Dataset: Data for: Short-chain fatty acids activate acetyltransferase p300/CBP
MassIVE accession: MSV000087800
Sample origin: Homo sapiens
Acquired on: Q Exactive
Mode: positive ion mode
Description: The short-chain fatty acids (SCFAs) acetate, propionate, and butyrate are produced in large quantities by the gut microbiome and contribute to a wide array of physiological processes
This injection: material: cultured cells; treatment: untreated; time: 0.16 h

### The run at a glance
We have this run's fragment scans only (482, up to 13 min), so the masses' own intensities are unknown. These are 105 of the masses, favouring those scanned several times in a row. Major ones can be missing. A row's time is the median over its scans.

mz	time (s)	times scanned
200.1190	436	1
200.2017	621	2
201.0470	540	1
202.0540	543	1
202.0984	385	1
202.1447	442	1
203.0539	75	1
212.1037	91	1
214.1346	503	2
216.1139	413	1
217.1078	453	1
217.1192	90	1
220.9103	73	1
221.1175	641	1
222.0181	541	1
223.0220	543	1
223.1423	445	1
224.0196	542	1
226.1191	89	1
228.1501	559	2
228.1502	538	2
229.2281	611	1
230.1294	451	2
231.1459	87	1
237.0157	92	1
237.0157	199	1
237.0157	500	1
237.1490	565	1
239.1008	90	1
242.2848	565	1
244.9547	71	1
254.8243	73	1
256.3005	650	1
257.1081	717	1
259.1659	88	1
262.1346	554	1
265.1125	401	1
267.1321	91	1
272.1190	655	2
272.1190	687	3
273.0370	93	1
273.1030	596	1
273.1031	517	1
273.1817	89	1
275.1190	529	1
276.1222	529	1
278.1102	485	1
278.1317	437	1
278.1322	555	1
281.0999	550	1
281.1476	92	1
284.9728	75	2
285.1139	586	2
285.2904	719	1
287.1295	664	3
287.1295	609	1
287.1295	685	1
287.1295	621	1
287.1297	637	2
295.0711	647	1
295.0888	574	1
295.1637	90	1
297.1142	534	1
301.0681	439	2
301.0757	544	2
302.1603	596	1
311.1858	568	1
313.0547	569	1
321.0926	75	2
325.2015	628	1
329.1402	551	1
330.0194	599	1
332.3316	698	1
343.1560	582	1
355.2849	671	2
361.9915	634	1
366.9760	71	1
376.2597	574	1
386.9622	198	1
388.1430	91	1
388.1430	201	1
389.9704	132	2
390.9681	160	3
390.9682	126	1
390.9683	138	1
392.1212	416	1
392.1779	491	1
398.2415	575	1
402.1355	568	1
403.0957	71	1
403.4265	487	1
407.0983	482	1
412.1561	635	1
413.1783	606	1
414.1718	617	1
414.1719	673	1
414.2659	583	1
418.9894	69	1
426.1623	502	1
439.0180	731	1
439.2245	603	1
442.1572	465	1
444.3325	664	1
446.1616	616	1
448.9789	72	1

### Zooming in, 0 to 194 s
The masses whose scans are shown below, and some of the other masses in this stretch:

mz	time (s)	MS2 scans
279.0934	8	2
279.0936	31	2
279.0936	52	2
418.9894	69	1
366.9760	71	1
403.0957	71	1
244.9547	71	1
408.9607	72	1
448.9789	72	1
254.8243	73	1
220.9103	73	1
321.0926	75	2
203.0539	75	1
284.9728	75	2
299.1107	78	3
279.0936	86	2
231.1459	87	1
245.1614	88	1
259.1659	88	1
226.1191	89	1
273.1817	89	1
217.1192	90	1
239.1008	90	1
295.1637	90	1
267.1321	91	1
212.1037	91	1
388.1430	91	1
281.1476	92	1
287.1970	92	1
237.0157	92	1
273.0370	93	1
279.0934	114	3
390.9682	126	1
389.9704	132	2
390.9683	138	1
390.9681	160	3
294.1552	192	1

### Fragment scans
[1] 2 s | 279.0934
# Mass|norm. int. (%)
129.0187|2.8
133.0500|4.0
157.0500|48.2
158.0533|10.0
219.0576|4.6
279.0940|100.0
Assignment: Tentative composition C18H16OP+.

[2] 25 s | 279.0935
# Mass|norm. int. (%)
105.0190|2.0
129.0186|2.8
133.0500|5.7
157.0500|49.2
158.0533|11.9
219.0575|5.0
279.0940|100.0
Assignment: Tentative composition C18H16OP+.

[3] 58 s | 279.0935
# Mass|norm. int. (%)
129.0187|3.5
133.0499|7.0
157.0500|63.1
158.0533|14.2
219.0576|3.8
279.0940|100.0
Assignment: Tentative composition C18H16OP+.

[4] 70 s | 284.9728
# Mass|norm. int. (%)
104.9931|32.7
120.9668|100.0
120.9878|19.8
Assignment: Likely inorganic or metal-containing ion. Estimated probability 0.80.

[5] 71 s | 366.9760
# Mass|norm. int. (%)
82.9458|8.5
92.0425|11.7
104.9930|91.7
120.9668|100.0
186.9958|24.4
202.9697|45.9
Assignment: Probably not a sample metabolite as such: salt cluster ion, C6H12O10PNa4+. Estimated probability 0.93.

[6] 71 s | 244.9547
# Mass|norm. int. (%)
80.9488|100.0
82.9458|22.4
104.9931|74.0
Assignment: Likely inorganic or metal-containing ion. Estimated probability 0.80.

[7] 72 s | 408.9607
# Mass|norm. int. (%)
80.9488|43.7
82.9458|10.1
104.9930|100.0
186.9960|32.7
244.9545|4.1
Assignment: Probably not a sample metabolite as such: salt cluster ion, C8H12O8ClNa6+. Estimated probability 0.95.

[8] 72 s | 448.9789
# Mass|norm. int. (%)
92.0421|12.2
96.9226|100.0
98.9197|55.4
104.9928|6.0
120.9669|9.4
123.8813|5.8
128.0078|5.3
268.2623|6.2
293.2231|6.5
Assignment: Likely inorganic or metal-containing ion. A better scan would help confirm this. Estimated probability 0.73.

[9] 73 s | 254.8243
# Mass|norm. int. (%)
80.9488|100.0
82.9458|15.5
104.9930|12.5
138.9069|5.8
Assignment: Likely inorganic or metal-containing ion. Estimated probability 0.80.

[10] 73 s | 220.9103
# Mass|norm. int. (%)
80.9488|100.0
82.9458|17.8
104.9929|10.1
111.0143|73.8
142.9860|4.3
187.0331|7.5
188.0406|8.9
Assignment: Probably not a sample metabolite as such: salt cluster ion, C2H3O2Cl2Na4+. Estimated probability 0.93.

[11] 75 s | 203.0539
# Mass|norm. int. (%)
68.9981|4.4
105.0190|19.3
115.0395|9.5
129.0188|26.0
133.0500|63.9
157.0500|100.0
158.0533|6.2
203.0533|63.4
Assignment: By mass alone: 133.0500 C5H9O4+, 129.0188 C5H5O4+, 115.0395 C5H7O3+, 105.0190 C3H5O4+.

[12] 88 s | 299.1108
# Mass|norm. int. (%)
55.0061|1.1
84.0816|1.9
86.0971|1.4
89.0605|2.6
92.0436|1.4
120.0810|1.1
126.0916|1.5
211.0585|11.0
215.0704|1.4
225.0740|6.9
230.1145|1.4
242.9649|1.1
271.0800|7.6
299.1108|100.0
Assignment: Losses from the precursor: C2H4 to 271.0800. By mass alone: 126.0916 C7H12NO+, 120.0810 C8H10N+, 86.0971 C5H12N+.

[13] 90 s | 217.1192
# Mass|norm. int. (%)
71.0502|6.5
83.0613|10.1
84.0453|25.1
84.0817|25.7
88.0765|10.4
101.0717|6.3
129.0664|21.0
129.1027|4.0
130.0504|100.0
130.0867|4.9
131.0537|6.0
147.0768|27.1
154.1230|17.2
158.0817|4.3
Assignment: [M+H]+ of C9H16N2O4; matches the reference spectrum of C(=O)(O)C(CCC(N)=O)NC(=O)CCC.
Peaks: 147.0768: C5H11N2O3+ (piece *NC(CCC(N)=O)C(=O)O); 130.0867: C6H12NO2+ (loss of C3H5NO2); 130.0504: C5H8NO3+ (piece *C(CCC(N)=O)C(=O)O); 129.1027: C6H13N2O+ (loss of C3H4O3); 129.0664: C5H9N2O2+ (loss of C4H8O2); 101.0717: C4H9N2O+ (loss of C5H8O3); 88.0765: C4H10NO+ (piece *NC(=O)CCC); 84.0817: C5H10N+ (loss of C4H7NO4); 84.0453: C4H6NO+ (loss of C5H11NO3); 83.0613: C4H7N2+ (loss of C5H10O4); 71.0502: C4H7O+ (piece *C(=O)CCC)

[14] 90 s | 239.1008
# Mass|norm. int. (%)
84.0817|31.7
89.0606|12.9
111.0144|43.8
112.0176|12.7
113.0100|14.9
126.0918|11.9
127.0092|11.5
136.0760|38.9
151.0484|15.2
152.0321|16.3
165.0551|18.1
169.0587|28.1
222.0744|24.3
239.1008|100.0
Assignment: Comes out with scan 13, and together they fit one molecule, C9H16N2O4, as [M+H]+ there and [M+Na]+ here. So this ion is probably C9H16N2NaO4+.
Peaks: 239.1008: C9H16N2NaO4+ precursor; 222.0744: C9H13NNaO4+ (loss of NH3); 169.0587: C5H10N2NaO3+ (loss of C4H6O); 165.0551: C9H9O3+; 152.0321: C5H7NNaO3+ (loss of C4H9NO); 151.0484: C5H8N2NaO2+ (loss of C4H8O2); 136.0760: C8H10NO+; 126.0918: C7H12NO+ (loss of C2H4NNaO3); 89.0606: C4H9O2+ (loss of C5H7N2NaO2); 84.0817: C5H10N+ (loss of C4H6NNaO4)

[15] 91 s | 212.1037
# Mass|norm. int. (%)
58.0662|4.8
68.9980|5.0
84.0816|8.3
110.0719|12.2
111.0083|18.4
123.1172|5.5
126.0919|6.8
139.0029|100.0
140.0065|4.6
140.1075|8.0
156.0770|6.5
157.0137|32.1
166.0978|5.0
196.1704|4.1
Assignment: Composition C9H14N3O3+; not identified further. A better scan would help confirm this. Some main peaks are unassigned, so the spectrum may be mixed.

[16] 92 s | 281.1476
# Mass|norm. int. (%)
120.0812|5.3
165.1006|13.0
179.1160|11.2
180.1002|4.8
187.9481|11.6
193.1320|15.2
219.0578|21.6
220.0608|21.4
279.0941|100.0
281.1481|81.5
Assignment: Likely formula C12H22N2O4 ([M+Na]+, ion C12H22N2NaO4+).

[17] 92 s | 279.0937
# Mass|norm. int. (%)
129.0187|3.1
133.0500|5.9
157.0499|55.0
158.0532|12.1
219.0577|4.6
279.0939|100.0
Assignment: Tentative composition C18H16OP+.

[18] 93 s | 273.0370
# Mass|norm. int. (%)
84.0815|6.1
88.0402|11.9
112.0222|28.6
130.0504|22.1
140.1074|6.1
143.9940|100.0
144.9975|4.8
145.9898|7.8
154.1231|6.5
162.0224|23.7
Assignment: Tentative composition C10H13N2O3S2+. Estimated probability 0.61.
Peaks: 162.0224: C5H8NO3S+ (loss of C5H5NS); 143.9940: C5H6NS2+ (loss of C5H7NO3); 130.0504: C5H8NO3+ (loss of C5H5NS2); 112.0222: C5H6NS+ (loss of C5H7NO3S); 88.0402: C3H6NO2+ (loss of C7H7NOS2); 84.0815: C5H10N+ (loss of C5H3NO3S2)

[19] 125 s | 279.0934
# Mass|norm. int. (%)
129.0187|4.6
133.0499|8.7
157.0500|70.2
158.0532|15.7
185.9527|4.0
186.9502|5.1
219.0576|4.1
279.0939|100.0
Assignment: Tentative composition C18H16OP+.

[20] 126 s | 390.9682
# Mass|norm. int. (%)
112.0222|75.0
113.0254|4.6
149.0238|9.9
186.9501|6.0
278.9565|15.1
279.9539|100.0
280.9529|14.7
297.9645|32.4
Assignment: Likely inorganic or metal-containing ion. Estimated probability 0.80.

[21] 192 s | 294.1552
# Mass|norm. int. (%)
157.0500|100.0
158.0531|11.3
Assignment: [M+NH4]+ of C12H20O7, probably Triethyl citrate, CCOC(=O)CC(O)(CC(=O)OCC)C(=O)OCC. Estimated probability 0.86.
Candidates for C12H20O7 [M+NH4]+, with the chance of each: Triethyl citrate, CCOC(=O)CC(O)(CC(=O)OCC)C(=O)OCC: 0.86; something else: 0.14

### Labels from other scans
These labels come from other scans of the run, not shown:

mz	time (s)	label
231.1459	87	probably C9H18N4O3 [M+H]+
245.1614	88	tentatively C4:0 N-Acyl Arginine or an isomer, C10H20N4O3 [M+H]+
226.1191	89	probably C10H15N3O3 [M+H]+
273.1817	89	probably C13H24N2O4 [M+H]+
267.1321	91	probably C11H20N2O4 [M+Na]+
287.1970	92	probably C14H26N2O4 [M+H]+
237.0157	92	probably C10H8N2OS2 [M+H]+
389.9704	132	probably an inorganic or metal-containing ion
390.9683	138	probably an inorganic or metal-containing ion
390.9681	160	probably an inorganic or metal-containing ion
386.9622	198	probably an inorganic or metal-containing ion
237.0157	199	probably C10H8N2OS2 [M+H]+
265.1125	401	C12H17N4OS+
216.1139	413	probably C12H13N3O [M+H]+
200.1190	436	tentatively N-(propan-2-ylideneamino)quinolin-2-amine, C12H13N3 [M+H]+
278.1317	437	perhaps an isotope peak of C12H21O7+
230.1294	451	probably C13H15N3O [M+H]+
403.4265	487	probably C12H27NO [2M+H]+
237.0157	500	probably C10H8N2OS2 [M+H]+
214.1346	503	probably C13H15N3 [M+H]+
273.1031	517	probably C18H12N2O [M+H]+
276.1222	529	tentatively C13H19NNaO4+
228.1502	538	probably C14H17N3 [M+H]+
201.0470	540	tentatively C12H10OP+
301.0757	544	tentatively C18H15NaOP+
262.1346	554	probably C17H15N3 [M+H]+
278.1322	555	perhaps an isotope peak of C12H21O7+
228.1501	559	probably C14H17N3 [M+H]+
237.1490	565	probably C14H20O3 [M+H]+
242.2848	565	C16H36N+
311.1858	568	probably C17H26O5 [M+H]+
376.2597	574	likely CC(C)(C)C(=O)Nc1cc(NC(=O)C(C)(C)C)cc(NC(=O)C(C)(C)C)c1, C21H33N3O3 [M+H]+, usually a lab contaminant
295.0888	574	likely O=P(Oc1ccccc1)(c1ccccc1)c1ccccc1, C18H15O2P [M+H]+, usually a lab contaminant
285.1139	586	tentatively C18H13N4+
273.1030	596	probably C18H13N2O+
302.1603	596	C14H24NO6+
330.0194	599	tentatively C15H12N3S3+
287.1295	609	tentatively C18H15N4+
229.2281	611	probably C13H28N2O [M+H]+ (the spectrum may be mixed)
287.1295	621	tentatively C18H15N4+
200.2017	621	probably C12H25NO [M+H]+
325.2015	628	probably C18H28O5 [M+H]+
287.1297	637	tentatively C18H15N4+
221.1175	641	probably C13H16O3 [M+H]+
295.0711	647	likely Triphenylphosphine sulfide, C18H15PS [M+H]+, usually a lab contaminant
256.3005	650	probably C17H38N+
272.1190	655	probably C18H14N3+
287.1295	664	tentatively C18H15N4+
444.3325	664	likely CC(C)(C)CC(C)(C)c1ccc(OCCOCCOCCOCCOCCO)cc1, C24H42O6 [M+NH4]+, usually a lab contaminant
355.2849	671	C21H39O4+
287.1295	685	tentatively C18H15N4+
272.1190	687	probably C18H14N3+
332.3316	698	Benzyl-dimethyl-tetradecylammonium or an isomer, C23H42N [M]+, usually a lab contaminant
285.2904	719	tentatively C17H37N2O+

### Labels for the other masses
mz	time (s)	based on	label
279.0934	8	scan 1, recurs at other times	tentatively C18H16OP+ (perhaps background, or a peak's tail)
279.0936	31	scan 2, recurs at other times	tentatively C18H16OP+ (perhaps background, or a peak's tail)
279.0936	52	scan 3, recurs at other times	tentatively C18H16OP+ (perhaps background, or a peak's tail)
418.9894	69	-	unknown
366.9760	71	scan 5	probably a salt cluster ion
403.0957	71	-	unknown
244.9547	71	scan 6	probably an inorganic or metal-containing ion
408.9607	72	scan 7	probably a salt cluster ion
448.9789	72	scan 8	probably an inorganic or metal-containing ion
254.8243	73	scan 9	probably an inorganic or metal-containing ion
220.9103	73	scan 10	probably a salt cluster ion
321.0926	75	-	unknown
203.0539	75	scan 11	unknown
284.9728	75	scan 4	probably an inorganic or metal-containing ion
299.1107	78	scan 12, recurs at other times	unknown (perhaps background, or a peak's tail)
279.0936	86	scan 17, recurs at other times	tentatively C18H16OP+ (perhaps background, or a peak's tail)
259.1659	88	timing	probably [M+H]+ of the molecule that gives 281.1476 (C12H22N2O4)
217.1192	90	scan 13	putatively CCCC(=O)NC(CCC(N)=O)C(=O)O, C9H16N2O4 [M+H]+
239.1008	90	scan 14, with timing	probably [M+Na]+ of the molecule that gives 217.1192 (putatively CCCC(=O)NC(CCC(N)=O)C(=O)O)
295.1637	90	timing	probably [M+Na]+ of the molecule that gives 273.1817 (C13H24N2O4)
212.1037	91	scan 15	probably C9H14N3O3+ (the spectrum may be mixed)
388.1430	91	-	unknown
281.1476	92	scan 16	probably C12H22N2O4 [M+Na]+
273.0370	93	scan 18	tentatively C10H13N2O3S2+
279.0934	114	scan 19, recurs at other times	tentatively C18H16OP+ (perhaps background, or a peak's tail)
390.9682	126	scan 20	probably an inorganic or metal-containing ion
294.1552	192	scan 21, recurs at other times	likely Triethyl citrate, C12H20O7 [M+NH4]+, usually a lab contaminant (perhaps background, or a peak's tail)
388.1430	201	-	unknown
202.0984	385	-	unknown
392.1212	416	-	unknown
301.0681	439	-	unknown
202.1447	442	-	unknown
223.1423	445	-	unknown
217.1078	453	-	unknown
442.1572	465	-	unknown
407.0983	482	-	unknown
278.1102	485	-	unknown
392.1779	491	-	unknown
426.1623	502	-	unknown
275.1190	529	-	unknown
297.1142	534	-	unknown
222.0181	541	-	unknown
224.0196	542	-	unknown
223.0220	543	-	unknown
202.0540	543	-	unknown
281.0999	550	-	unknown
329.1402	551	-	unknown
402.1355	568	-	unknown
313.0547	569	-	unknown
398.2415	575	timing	probably [M+Na]+ of the molecule that gives 376.2597 (C21H33N3O3), usually a lab contaminant
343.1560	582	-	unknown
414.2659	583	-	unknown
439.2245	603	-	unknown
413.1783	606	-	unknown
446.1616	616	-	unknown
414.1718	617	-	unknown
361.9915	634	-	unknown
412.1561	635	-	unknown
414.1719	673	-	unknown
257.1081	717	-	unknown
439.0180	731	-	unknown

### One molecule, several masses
- At 89 s, 2 masses probably come from one molecule, C13H24N2O4: 273.1817 [M+H]+ and 295.1637 [M+Na]+.
- At 90 s, 2 masses probably come from one molecule, putatively CCCC(=O)NC(CCC(N)=O)C(=O)O (C9H16N2O4): 217.1192 [M+H]+ and 239.1008 [M+Na]+.
- At 92 s, 2 masses probably come from one molecule, C12H22N2O4: 281.1476 [M+Na]+ and 259.1659 [M+H]+.
- At 574 s, 2 masses probably come from one molecule, likely CC(C)(C)C(=O)Nc1cc(NC(=O)C(C)(C)C)cc(NC(=O)C(C)(C)C)c1 (C21H33N3O3), usually a lab contaminant: 376.2597 [M+H]+ and 398.2415 [M+Na]+.